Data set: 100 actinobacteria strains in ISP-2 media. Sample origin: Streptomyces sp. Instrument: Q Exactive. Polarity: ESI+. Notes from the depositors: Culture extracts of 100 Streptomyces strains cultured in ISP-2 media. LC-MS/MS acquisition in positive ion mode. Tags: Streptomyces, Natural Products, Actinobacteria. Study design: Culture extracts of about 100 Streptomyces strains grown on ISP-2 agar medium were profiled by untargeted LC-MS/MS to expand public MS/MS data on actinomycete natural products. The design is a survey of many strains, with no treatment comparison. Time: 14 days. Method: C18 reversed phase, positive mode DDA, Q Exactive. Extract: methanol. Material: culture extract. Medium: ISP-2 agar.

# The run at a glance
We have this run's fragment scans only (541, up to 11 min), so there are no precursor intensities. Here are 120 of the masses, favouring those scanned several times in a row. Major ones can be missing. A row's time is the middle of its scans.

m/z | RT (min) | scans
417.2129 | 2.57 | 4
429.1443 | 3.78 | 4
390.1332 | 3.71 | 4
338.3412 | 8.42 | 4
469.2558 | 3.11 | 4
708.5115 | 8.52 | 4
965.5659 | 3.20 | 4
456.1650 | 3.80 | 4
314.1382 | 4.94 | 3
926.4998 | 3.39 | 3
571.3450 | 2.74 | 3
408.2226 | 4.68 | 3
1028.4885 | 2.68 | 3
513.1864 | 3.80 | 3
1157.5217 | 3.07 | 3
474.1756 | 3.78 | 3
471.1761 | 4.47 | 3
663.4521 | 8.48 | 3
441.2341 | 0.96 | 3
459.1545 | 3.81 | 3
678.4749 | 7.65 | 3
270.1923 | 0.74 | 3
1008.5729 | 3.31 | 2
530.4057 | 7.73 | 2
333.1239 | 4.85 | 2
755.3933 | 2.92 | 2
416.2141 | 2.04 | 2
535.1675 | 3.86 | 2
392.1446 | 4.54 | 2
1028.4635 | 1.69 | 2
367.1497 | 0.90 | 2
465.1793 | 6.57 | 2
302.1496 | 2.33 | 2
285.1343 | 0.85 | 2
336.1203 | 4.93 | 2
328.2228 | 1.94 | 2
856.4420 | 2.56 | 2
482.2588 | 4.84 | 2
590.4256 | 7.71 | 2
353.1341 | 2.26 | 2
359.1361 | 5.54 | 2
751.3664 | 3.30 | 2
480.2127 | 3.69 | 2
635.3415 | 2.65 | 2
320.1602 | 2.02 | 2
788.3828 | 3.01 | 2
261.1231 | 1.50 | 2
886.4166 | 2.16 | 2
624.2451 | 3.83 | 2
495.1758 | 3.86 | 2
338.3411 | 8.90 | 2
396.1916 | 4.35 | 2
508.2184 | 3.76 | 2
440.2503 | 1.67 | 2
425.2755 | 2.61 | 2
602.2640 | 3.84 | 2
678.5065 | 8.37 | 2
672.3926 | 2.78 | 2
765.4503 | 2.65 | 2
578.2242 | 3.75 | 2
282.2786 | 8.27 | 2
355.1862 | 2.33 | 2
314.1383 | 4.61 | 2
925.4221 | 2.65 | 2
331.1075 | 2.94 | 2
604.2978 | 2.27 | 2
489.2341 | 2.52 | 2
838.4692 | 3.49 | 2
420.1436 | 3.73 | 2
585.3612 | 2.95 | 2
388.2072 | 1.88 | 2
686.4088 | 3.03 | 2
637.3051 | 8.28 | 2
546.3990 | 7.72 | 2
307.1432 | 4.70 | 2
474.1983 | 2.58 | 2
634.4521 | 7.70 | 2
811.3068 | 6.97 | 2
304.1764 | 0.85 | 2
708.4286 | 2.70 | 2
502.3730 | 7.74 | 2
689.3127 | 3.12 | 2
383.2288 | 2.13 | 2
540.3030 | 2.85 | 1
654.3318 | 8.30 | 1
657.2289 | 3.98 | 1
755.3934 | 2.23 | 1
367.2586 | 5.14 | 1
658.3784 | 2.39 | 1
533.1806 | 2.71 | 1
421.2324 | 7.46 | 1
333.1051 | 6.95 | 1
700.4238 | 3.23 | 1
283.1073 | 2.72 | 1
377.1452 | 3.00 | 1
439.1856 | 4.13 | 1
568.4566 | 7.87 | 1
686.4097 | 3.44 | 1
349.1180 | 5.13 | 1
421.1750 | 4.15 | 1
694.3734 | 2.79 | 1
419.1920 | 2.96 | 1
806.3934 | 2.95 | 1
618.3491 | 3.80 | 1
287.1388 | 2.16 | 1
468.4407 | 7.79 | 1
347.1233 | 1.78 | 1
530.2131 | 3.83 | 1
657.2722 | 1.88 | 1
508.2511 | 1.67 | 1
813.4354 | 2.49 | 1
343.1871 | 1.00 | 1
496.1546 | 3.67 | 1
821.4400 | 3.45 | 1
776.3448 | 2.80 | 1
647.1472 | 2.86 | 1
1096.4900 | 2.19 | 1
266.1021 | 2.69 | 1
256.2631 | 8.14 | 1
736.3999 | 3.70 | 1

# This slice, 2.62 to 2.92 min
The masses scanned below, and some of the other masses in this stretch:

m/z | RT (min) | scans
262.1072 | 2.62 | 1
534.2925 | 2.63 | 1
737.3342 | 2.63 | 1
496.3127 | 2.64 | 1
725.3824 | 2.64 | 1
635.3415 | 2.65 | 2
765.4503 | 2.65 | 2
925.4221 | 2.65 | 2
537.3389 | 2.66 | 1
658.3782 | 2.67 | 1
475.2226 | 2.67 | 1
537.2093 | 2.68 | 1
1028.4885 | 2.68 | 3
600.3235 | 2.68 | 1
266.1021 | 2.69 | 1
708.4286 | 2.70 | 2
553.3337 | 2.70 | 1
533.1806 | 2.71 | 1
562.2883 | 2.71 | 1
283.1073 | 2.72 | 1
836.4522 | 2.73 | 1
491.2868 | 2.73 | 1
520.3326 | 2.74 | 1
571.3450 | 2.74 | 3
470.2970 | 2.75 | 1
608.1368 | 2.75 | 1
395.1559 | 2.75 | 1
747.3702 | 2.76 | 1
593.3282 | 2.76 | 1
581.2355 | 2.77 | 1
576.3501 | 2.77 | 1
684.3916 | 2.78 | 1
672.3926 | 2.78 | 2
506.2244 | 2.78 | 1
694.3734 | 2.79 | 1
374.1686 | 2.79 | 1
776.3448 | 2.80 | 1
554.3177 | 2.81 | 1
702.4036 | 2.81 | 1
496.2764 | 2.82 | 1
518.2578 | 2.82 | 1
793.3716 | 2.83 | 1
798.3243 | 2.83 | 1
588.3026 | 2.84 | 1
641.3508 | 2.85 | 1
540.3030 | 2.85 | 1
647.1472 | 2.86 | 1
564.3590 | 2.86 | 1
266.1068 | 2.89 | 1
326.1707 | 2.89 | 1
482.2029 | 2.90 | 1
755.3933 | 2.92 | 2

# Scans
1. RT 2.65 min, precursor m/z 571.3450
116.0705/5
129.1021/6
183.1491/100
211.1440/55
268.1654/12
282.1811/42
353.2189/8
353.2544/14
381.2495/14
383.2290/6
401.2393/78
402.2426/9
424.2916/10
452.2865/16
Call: Ion C26H47N6O8+, likely [M+H]+ of C26H46N6O8; structure open. (p = 1.00). Class: Polypeptides.
Peak assignments:
116.0705 = C5H10NO2+
129.1021 = C6H13N2O+
183.1491 = C10H19N2O+
211.1440 = C11H19N2O2+
268.1654 = C13H22N3O3+
282.1811 = C14H24N3O3+
383.2290 = C18H31N4O5+ (C8H16N2O3 lost)
401.2393 = C18H33N4O6+ (C8H14N2O2 lost)
452.2865 = C22H38N5O5+ (C4H9NO3 lost)

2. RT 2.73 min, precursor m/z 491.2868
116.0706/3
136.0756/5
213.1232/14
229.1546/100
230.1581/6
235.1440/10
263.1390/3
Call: Composition C25H39N4O6+; not identified further. (p = 0.99). Class: Carboxylic acids and derivatives.
Peak assignments:
136.0756 = C8H10NO+
213.1232 = C10H17N2O3+
229.1546 = C11H21N2O3+
235.1440 = C13H19N2O2+

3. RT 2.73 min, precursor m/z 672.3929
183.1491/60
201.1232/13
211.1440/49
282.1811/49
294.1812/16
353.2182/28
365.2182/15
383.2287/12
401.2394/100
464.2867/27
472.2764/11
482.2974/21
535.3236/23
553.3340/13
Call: Ion C30H54N7O10+, likely [M+H]+ of C30H53N7O10; structure open. (p = 0.98). Class: Polypeptides.
Peak assignments:
183.1491 = C10H19N2O+
201.1232 = C9H17N2O3+
211.1440 = C11H19N2O2+
282.1811 = C14H24N3O3+
294.1812 = C15H24N3O3+
472.2764 = C21H38N5O7+
553.3340 = C26H45N6O7+ (C4H9NO3 lost)

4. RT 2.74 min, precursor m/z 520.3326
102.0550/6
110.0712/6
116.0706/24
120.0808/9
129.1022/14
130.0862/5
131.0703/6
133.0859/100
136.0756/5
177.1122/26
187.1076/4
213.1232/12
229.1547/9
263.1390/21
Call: Tentative composition C22H50NO12+. (p = 0.74).
Peak assignments:
131.0703 = C6H11O3+
133.0859 = C6H13O3+
177.1122 = C8H17O4+

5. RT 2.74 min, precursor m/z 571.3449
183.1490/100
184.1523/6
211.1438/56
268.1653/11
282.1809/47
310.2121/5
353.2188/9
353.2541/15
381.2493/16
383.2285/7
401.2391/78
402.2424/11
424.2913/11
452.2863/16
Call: Ion C26H47N6O8+, likely [M+H]+ of C26H46N6O8; structure open. (p = 1.00). Class: Polypeptides.
Peak assignments:
183.1490 = C10H19N2O+
211.1438 = C11H19N2O2+
268.1653 = C13H22N3O3+
282.1809 = C14H24N3O3+
310.2121 = C16H28N3O3+
383.2285 = C18H31N4O5+ (C8H16N2O3 lost)
401.2391 = C18H33N4O6+ (C8H14N2O2 lost)
452.2863 = C22H38N5O5+ (C4H9NO3 lost)

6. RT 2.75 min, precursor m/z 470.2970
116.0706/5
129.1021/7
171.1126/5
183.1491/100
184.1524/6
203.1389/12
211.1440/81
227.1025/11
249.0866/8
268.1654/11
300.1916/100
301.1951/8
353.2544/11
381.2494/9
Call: Ion C22H40N5O6+, likely [M+H]+ of C22H39N5O6; structure open. (p = 0.99). Class: Polypeptides.
Possible structures for C22H39N5O6 [M+H]+ (probability):
CC(C)CC(NC(=O)C1CCCN1C(=O)C(C)NC(=O)C(N)C(C)C)C(=O)NC(C)C(=O)O (in silico): 5%
CCC(C)C(NC(=O)C1CCCN1C(=O)C(NC(=O)C(C)N)C(C)C)C(=O)NC(C)C(=O)O: 4%
CCC(C)C(NC(=O)C1CCCN1C(=O)C(C)NC(=O)C(N)C(C)C)C(=O)NC(C)C(=O)O (in silico): 3%
not listed: 88%
Peak assignments:
116.0706 = C5H10NO2+
129.1021 = C6H13N2O+
171.1126 = C8H15N2O2+
183.1491 = C10H19N2O+
203.1389 = C9H19N2O3+
211.1440 = C11H19N2O2+
227.1025 = C10H15N2O4+
249.0866 = C12H13N2O4+
268.1654 = C13H22N3O3+
300.1916 = C14H26N3O4+ (C8H14N2O2 lost)
353.2544 = C18H33N4O3+ (C4H7NO3 lost)
381.2494 = C19H33N4O4+ (C3H7NO2 lost)

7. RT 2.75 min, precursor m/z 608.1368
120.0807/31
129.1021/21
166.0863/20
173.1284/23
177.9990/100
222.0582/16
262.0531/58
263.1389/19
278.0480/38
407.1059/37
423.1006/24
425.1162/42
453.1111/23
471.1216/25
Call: Fragments with one fitting formula: 120.0807 C8H10N+. Commonly read as 120.0807 (phenylalanine immonium), though other structures fit.

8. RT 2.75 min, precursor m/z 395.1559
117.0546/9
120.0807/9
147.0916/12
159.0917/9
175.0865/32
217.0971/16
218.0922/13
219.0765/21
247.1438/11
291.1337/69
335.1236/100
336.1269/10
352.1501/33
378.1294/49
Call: Ion C17H23N4O7+, likely [M+H]+ of C17H22N4O7; structure open. (p = 0.92).
Possible structures for C17H22N4O7 [M+H]+ (probability):
Cc1cc2nc(C(=O)NC(N)=O)c(=O)n(CC(O)C(O)C(O)CO)c2cc1C (in silico): 11%
not listed: 89%
Peak assignments:
117.0546 = C5H9O3+
120.0807 = C8H10N+
147.0916 = C9H11N2+
159.0917 = C10H11N2+
175.0865 = C10H11N2O+
217.0971 = C12H13N2O2+ (C5H10N2O5 lost)
218.0922 = C11H12N3O2+ (C6H11NO5 lost)
219.0765 = C11H11N2O3+ (C6H12N2O4 lost)
247.1438 = C14H19N2O2+ (C3H4N2O5 lost)
291.1337 = C15H19N2O4+ (C2H4N2O3 lost)
335.1236 = C16H19N2O6+ (CH4N2O lost)
352.1501 = C16H22N3O6+ (HNCO lost)
378.1294 = C17H20N3O7+ (NH3 lost)

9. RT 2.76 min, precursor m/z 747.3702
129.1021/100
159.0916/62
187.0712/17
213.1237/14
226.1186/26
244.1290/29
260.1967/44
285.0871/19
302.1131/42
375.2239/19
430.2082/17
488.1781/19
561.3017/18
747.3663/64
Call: Ion C34H51N8O11+, likely [M+H]+ of C34H50N8O11; structure open. (p = 0.93). Class: Polypeptides.
Peak assignments:
129.1021 = C6H13N2O+
159.0916 = C10H11N2+
187.0712 = C7H11N2O4+
213.1237 = C10H17N2O3+
226.1186 = C10H16N3O3+
244.1290 = C10H18N3O4+
260.1967 = C12H26N3O3+
302.1131 = C15H16N3O4+
488.1781 = C22H26N5O8+
747.3663 = C34H51N8O11+ precursor

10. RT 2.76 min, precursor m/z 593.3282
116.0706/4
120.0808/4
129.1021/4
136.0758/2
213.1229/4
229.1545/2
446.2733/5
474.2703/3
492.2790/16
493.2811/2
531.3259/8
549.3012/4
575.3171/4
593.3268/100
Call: Appears at about the same time as scan 1, and together they fit one molecule, C26H46N6O8, as [M+H]+ there and [M+Na]+ here. That would make the ion C26H46N6NaO8+.
Peak assignments:
116.0706 = C5H10NO2+
120.0808 = C8H10N+
129.1021 = C6H13N2O+
136.0758 = C8H10NO+
213.1229 = C10H17N2O3+
229.1545 = C11H21N2O3+
531.3259 = C25H44N6NaO5+ (CH2O3 lost)
575.3171 = C26H44N6NaO7+ (H2O lost)
593.3268 = C26H46N6NaO8+ precursor

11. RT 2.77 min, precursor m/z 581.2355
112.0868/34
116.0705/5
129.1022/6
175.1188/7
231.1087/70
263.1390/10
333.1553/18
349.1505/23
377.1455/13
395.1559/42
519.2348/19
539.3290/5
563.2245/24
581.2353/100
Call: Ion C28H33N6O8+, likely [M+H]+ of C28H32N6O8; structure open. (p = 0.83).
Peak assignments:
112.0868 = C5H10N3+
116.0705 = C5H10NO2+
129.1022 = C6H13N2O+
175.1188 = C6H15N4O2+
231.1087 = C8H15N4O4+
263.1390 = C14H19N2O3+
349.1505 = C16H21N4O5+
377.1455 = C17H21N4O6+
395.1559 = C17H23N4O7+ (C11H10N2O lost)
519.2348 = C27H31N6O5+ (CH2O3 lost)
563.2245 = C28H31N6O7+ (H2O lost)
581.2353 = C28H33N6O8+ precursor

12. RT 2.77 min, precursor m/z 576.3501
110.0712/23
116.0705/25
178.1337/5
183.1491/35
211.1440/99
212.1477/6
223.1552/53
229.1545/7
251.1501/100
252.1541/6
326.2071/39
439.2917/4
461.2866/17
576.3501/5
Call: Ion C28H46N7O6+, likely [M+H]+ of C28H45N7O6; structure open. (p = 1.00). Class: Polypeptides.
Possible structures for C28H45N7O6 [M+H]+ (probability):
CC(C)CC(NC(=O)C1CCCN1C(=O)C(CC(C)C)NC(=O)C(N)Cc1cnc[nH]1)C(=O)N1CCCC1C(=O)O: 13%
CCC(C)C(NC(=O)C1CCCN1C(=O)C(NC(=O)C(N)Cc1cnc[nH]1)C(C)CC)C(=O)N1CCCC1C(=O)O (in silico): 4%
CCC(C)C(NC(=O)C(N)Cc1cnc[nH]1)C(=O)N1CCCC1C(=O)NC(CC(C)C)C(=O)N1CCCC1C(=O)O (in silico): 3%
not listed: 80%
Peak assignments:
110.0712 = C5H8N3+
116.0705 = C5H10NO2+
178.1337 = C10H16N3+
183.1491 = C10H19N2O+
211.1440 = C11H19N2O2+
229.1545 = C11H21N2O3+
439.2917 = C22H39N4O5+ (C6H7N3O lost)
461.2866 = C23H37N6O4+ (C5H9NO2 lost)
576.3501 = C28H46N7O6+ precursor

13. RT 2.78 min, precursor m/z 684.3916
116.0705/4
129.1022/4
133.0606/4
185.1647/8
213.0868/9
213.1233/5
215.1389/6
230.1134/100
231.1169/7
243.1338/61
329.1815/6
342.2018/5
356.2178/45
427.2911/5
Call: Ion C31H54N7O10+, likely [M+H]+ of C31H53N7O10; structure open. (p = 0.92). Class: Carboxylic acids and derivatives.
Peak assignments:
116.0705 = C5H10NO2+
129.1022 = C6H13N2O+
133.0606 = C4H9N2O3+
185.1647 = C10H21N2O+
213.0868 = C9H13N2O4+
213.1233 = C10H17N2O3+
215.1389 = C10H19N2O3+
230.1134 = C9H16N3O4+
243.1338 = C11H19N2O4+
342.2018 = C16H28N3O5+

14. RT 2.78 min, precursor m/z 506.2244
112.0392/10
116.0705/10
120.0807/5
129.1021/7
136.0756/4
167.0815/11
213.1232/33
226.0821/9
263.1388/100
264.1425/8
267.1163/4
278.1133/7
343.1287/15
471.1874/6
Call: Ion C23H32N5O8+, likely [M+H]+ of C23H31N5O8; structure open. (p = 0.95).
Possible structures for C23H31N5O8 [M+H]+ (probability):
CC(=O)NC(CO)C(=O)NC(CC(N)=O)C(=O)N1CCCC1C(=O)NC(Cc1ccccc1)C(=O)O (in silico): 16%
not listed: 84%
Peak assignments:
112.0392 = C5H6NO2+
116.0705 = C5H10NO2+
120.0807 = C8H10N+
129.1021 = C6H13N2O+
136.0756 = C8H10NO+
167.0815 = C8H11N2O2+
213.1232 = C10H17N2O3+
226.0821 = C9H12N3O4+
263.1388 = C14H19N2O3+
278.1133 = C13H16N3O4+
343.1287 = C18H19N2O5+ (C5H13N3O3 lost)
471.1874 = C23H27N4O7+ (H2O + NH3 lost)

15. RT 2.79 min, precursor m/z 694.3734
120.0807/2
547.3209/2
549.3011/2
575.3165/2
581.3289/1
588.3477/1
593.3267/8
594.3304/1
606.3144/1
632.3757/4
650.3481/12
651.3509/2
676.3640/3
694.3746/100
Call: Comes out with scan 3, and the two masses fit one molecule, C30H53N7O10, as [M+H]+ there and [M+Na]+ here. The ion is then C30H53N7NaO10+.
Possible structures for C30H53N7O10 [M+Na]+ (probability):
CC(=O)NC(C(=O)NC(CO)C(=O)NC(C)C(=O)NC(C(=O)NC(CC(C)C)C(=O)NC(C=O)CCC(=O)N(C)C)C(C)C)C(C)O: 12%
not listed: 88%
Peak assignments:
120.0807 = C8H10N+
632.3757 = C29H51N7NaO7+ (CH2O3 lost)
676.3640 = C30H51N7NaO9+ (H2O lost)
694.3746 = C30H53N7NaO10+ precursor

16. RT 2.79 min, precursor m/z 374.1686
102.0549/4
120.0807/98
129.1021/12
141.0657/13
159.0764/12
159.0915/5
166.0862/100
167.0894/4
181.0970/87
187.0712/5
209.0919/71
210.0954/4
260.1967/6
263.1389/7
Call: Ion C19H24N3O5+, likely [M+H]+ of C19H23N3O5; structure open. (p = 0.75).
Possible structures for C19H23N3O5 [M+H]+ (probability):
O=C1CCC(C(=O)N2CCCC2C(=O)NC(Cc2ccccc2)C(=O)O)N1 (in silico): 12%
O=C1CCC(C(=O)NC(Cc2ccccc2)C(=O)N2CCCC2C(=O)O)N1: 5%
not listed: 83%
Peak assignments:
102.0549 = C4H8NO2+
120.0807 = C8H10N+
129.1021 = C6H13N2O+
141.0657 = C6H9N2O2+
159.0764 = C6H11N2O3+
159.0915 = C10H11N2+
166.0862 = C9H12NO2+
181.0970 = C9H13N2O2+ (C10H11NO3 lost)
187.0712 = C7H11N2O4+ (C12H13NO lost)
209.0919 = C10H13N2O3+ (C9H11NO2 lost)
263.1389 = C14H19N2O3+ (C5H5NO2 lost)

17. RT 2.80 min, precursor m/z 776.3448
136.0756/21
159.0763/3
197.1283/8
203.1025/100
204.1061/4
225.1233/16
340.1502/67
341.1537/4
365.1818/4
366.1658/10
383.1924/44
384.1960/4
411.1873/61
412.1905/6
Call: Ion C35H50N7O13+, likely [M+H]+ of C35H49N7O13; structure open. (p = 0.96). Class: Polypeptides.
Possible structures for C35H49N7O13 [M+H]+ (probability):
CC(C)CC(NC(=O)C1CCC(=O)N1)C(=O)NC(CC(=O)O)C(=O)NC(C)C(=O)NC(Cc1ccc(O)cc1)C(=O)N1CCCC1C(=O)NC(CO)C(=O)O (in silico): 10%
not listed: 90%
Peak assignments:
136.0756 = C8H10NO+
197.1283 = C10H17N2O2+
203.1025 = C8H15N2O4+
225.1233 = C11H17N2O3+

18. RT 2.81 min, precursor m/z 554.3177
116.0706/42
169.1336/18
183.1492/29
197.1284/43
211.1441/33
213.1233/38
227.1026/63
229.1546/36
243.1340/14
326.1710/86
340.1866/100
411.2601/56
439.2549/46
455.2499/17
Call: Ion C26H44N5O8+, likely [M+H]+ of C26H43N5O8; structure open. (p = 0.90). Class: Polypeptides.
Peak assignments:
116.0706 = C5H10NO2+
169.1336 = C9H17N2O+
183.1492 = C10H19N2O+
197.1284 = C10H17N2O2+
211.1441 = C11H19N2O2+
213.1233 = C10H17N2O3+
227.1026 = C10H15N2O4+
229.1546 = C11H21N2O3+
243.1340 = C11H19N2O4+
326.1710 = C15H24N3O5+
340.1866 = C16H26N3O5+
411.2601 = C20H35N4O5+ (C6H9NO3 lost)
439.2549 = C21H35N4O6+ (C5H9NO2 lost)
455.2499 = C21H35N4O7+ (C5H9NO lost)

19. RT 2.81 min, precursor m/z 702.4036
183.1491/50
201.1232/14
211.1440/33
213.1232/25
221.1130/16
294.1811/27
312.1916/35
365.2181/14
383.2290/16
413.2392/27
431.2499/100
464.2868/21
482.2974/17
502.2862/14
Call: Tentative composition C31H56N7O11+. Another ion of the same compound would help confirm this. (p = 0.88).
Peak assignments:
183.1491 = C10H19N2O+
201.1232 = C9H17N2O3+
211.1440 = C11H19N2O2+
213.1232 = C10H17N2O3+
221.1130 = C8H17N2O5+
294.1811 = C15H24N3O3+
502.2862 = C22H40N5O8+

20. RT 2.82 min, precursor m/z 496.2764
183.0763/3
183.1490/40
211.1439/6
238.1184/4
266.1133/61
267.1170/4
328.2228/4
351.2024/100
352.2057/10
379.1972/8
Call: Ion C23H38N5O7+, likely [M+H]+ of C23H37N5O7; structure open. (p = 0.99).
Possible structures for C23H37N5O7 [M+H]+ (probability):
CCC(C)C(NC(=O)C1CCCN1C(=O)CNC(=O)C1CCC(=O)N1)C(=O)NC(C(=O)O)C(C)C (in silico): 15%
CC(C)CC(NC(=O)C1CCCN1C(=O)CNC(=O)C1CCC(=O)N1)C(=O)NC(C(=O)O)C(C)C (in silico): 4%
not listed: 81%
Peak assignments:
183.1490 = C10H19N2O+
211.1439 = C11H19N2O2+
238.1184 = C11H16N3O3+
266.1133 = C12H16N3O4+
328.2228 = C16H30N3O4+ (C7H8N2O3 lost)
351.2024 = C17H27N4O4+ (C6H11NO3 lost)
379.1972 = C18H27N4O5+ (C5H11NO2 lost)

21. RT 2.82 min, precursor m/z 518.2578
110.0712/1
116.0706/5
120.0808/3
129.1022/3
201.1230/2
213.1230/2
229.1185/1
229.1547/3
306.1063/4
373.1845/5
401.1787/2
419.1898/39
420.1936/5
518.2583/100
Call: Elutes with scan 20, and together they fit one molecule, C23H37N5O7, as [M+H]+ there and [M+Na]+ here. That would make the ion C23H37N5NaO7+.
Possible structures for C23H37N5O7 [M+Na]+ (probability):
CC(C)CC(NC(=O)C1CCCN1C(=O)CNC(=O)C1CCC(=O)N1)C(=O)NC(C(=O)O)C(C)C (in silico): 6%
CCC(C)C(NC(=O)C1CCCN1C(=O)CNC(=O)C1CCC(=O)N1)C(=O)NC(C(=O)O)C(C)C (in silico): 6%
not listed: 88%
Peak assignments:
116.0706 = C5H10NO2+
120.0808 = C8H10N+
129.1022 = C6H13N2O+
201.1230 = C9H17N2O3+
213.1230 = C10H17N2O3+
229.1547 = C11H21N2O3+
306.1063 = C12H17N3NaO5+
373.1845 = C17H26N4NaO4+ (C6H11NO3 lost)
401.1787 = C18H26N4NaO5+ (C5H11NO2 lost)
419.1898 = C18H28N4NaO6+ (C5H9NO lost)
518.2583 = C23H37N5NaO7+ precursor

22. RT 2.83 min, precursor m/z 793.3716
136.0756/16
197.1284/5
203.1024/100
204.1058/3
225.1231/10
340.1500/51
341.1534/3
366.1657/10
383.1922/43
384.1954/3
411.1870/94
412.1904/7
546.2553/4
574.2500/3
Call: Comes out with scan 17, and the two masses fit one molecule, C35H49N7O13, as [M+H]+ there and [M+NH4]+ here. That would make the ion C35H53N8O13+.
Peak assignments:
136.0756 = C8H10NO+
197.1284 = C10H17N2O2+
203.1024 = C8H15N2O4+
225.1231 = C11H17N2O3+

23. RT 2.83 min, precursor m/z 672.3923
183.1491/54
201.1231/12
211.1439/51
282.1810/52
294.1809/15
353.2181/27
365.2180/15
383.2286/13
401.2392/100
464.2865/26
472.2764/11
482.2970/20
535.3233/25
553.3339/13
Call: Ion C30H54N7O10+, likely [M+H]+ of C30H53N7O10; structure open. (p = 0.98). Class: Polypeptides.
Peak assignments:
183.1491 = C10H19N2O+
201.1231 = C9H17N2O3+
211.1439 = C11H19N2O2+
282.1810 = C14H24N3O3+
294.1809 = C15H24N3O3+
472.2764 = C21H38N5O7+
553.3339 = C26H45N6O7+ (C4H9NO3 lost)

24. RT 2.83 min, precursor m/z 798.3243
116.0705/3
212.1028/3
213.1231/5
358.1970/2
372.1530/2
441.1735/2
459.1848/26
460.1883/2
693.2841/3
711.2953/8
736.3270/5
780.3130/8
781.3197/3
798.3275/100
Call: Appears at about the same time as scan 17, and the two masses fit one molecule, C35H49N7O13, as [M+H]+ there and [M+Na]+ here. That would make the ion C35H49N7NaO13+.
Peak assignments:
116.0705 = C5H10NO2+
212.1028 = C9H14N3O3+
213.1231 = C10H17N2O3+
736.3270 = C34H47N7NaO10+ (CH2O3 lost)
798.3275 = C35H49N7NaO13+ precursor

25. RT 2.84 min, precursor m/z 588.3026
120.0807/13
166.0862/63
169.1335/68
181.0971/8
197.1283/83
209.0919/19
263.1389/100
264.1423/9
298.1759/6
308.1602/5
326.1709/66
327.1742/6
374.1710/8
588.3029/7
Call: Likely CC(C)C(NC(=O)C1CCCN1)C(=O)NC(CCC(=O)O)C(=O)N1CCCC1C(=O)NC(Cc1ccccc1)C(=O)O or a close isomer (C29H41N5O8, [M+H]+). (p = 0.80). Class: Polypeptides.
Peak assignments:
120.0807 = C8H10N+
166.0862 = C9H12NO2+
169.1335 = C9H17N2O+
181.0971 = C9H13N2O2+
197.1283 = C10H17N2O2+
209.0919 = C10H13N2O3+
263.1389 = C14H19N2O3+
298.1759 = C14H24N3O4+
308.1602 = C15H22N3O4+
326.1709 = C15H24N3O5+
374.1710 = C19H24N3O5+
588.3029 = C29H42N5O8+ precursor

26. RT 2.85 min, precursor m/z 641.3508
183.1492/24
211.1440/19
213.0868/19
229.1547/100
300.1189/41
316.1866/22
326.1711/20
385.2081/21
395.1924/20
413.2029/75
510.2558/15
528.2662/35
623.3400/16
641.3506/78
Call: Ion C29H49N6O10+, likely [M+H]+ of C29H48N6O10; structure open. (p = 0.94).
Peak assignments:
183.1492 = C10H19N2O+
211.1440 = C11H19N2O2+
213.0868 = C9H13N2O4+
229.1547 = C11H21N2O3+
300.1189 = C12H18N3O6+
316.1866 = C14H26N3O5+
326.1711 = C15H24N3O5+
413.2029 = C18H29N4O7+
510.2558 = C23H36N5O8+ (C6H13NO2 lost)
528.2662 = C23H38N5O9+ (C6H11NO lost)
623.3400 = C29H47N6O9+ (H2O lost)
641.3506 = C29H49N6O10+ precursor

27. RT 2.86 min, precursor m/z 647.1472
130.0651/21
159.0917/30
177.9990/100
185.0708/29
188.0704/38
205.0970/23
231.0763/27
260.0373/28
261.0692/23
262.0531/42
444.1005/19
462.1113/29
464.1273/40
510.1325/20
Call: Fragments with one fitting formula: 159.0917 C10H11N2+, 130.0651 C9H8N+. Commonly read as 159.0917 (tryptophan immonium), 130.0651 (indole methylene), though other structures fit. Candidate ion formulas, none certain: C19H33N6O15P2+ 0.48; C32H27N2O13+ 0.16.

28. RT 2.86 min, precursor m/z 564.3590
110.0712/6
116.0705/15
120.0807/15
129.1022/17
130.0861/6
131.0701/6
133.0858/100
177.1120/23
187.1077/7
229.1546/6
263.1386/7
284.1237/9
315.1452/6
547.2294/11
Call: [M+NH4]+ of C24H50O13, probably dodecaethylene glycol, OCCOCCOCCOCCOCCOCCOCCOCCOCCOCCOCCOCCO. (p = 0.83). Class: Organooxygen compounds.
Possible structures for C24H50O13 [M+NH4]+ (probability):
dodecaethylene glycol, OCCOCCOCCOCCOCCOCCOCCOCCOCCOCCOCCOCCO: 83%
OCCOCCOCCOCCOCCOCCCCOCCOCCOCCOCCOCCOO: 4%
not listed: 13%
Peak assignments:
131.0701 = C6H11O3+
133.0858 = C6H13O3+ (*CCOCCOCCO)
177.1120 = C8H17O4+ (*CCOCCOCCOCCO)

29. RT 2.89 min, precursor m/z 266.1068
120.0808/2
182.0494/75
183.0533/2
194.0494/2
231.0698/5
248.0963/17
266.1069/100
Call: [M+H]+ of C11H15N5OS, probably CSc1nc(NCC=C(C)CO)c2[nH]cnc2n1. (p = 0.80). Class: Imidazopyrimidines.
Possible structures for C11H15N5OS [M+H]+ (probability):
CSc1nc(NCC=C(C)CO)c2[nH]cnc2n1: 80%
not listed: 20%
Peak assignments:
182.0494 = C6H8N5S+ (*Nc1nc(SC)nc2nc[nH]c12)
231.0698 = C11H11N4S+ (H2O + NH3 lost)
248.0963 = C11H14N5S+ (H2O lost)
266.1069 = C11H16N5OS+ precursor

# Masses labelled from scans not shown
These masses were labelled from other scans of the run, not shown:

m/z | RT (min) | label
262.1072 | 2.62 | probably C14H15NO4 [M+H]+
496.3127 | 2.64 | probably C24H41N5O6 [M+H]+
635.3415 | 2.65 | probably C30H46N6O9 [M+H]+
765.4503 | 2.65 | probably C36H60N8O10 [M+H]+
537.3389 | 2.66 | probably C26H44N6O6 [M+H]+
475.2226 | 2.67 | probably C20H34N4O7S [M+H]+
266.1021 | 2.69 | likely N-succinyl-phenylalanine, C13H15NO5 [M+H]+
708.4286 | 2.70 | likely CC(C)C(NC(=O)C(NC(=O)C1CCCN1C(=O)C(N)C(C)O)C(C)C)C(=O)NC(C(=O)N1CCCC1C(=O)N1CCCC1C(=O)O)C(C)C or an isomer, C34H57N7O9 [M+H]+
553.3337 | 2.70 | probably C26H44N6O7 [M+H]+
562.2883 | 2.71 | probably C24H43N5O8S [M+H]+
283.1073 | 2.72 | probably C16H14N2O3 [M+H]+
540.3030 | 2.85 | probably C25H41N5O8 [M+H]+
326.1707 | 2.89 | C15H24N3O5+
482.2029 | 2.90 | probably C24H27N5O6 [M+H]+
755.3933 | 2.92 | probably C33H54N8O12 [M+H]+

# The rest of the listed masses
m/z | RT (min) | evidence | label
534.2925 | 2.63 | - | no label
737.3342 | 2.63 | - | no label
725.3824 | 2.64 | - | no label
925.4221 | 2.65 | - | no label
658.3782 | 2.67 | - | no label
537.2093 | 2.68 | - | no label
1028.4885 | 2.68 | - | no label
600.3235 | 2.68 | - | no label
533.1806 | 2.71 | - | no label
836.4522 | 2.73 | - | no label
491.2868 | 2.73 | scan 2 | C25H39N4O6+
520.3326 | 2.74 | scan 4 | tentatively C22H50NO12+
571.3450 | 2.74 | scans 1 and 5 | probably C26H46N6O8 [M+H]+
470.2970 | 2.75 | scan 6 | probably C22H39N5O6 [M+H]+
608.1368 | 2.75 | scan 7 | no label
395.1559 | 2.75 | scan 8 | probably C17H22N4O7 [M+H]+
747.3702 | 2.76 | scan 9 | probably C34H50N8O11 [M+H]+
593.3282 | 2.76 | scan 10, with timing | probably [M+Na]+ of the molecule that gives 571.3450 (C26H46N6O8)
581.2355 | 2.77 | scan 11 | probably C28H32N6O8 [M+H]+
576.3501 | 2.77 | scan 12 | probably C28H45N7O6 [M+H]+
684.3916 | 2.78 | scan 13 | probably C31H53N7O10 [M+H]+
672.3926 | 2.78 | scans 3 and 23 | probably C30H53N7O10 [M+H]+
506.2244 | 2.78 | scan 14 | probably C23H31N5O8 [M+H]+
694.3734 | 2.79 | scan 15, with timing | probably [M+Na]+ of the molecule that gives 672.3926 (C30H53N7O10)
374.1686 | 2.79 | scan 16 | probably C19H23N3O5 [M+H]+
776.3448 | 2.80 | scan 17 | probably C35H49N7O13 [M+H]+
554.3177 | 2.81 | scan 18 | probably C26H43N5O8 [M+H]+
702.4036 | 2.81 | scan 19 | tentatively C31H56N7O11+
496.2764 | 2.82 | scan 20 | probably C23H37N5O7 [M+H]+
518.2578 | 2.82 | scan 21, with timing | probably [M+Na]+ of the molecule that gives 496.2764 (C23H37N5O7)
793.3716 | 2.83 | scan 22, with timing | probably [M+NH4]+ of the molecule that gives 776.3448 (C35H49N7O13)
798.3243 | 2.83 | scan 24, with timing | probably [M+Na]+ of the molecule that gives 776.3448 (C35H49N7O13)
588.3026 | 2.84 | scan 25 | likely CC(C)C(NC(=O)C1CCCN1)C(=O)NC(CCC(=O)O)C(=O)N1CCCC1C(=O)NC(Cc1ccccc1)C(=O)O or an isomer, C29H41N5O8 [M+H]+
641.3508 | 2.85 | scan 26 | probably C29H48N6O10 [M+H]+
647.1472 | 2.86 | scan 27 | no label
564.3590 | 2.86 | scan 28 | likely dodecaethylene glycol, C24H50O13 [M+NH4]+, usually a lab contaminant
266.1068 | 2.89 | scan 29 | likely CSc1nc(NCC=C(C)CO)c2[nH]cnc2n1, C11H15N5OS [M+H]+

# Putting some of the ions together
- At 2.74 min, 2 masses probably come from one molecule, C26H46N6O8: 571.3450 [M+H]+ and 593.3282 [M+Na]+.
- At 2.78 min, 2 masses probably come from one molecule, C30H53N7O10: 672.3926 [M+H]+ and 694.3734 [M+Na]+.
- At 2.80 min, 3 masses probably come from one molecule, C35H49N7O13: 776.3448 [M+H]+, 798.3243 [M+Na]+ and 793.3716 [M+NH4]+.
- At 2.82 min, 2 masses probably come from one molecule, C23H37N5O7: 496.2764 [M+H]+ and 518.2578 [M+Na]+.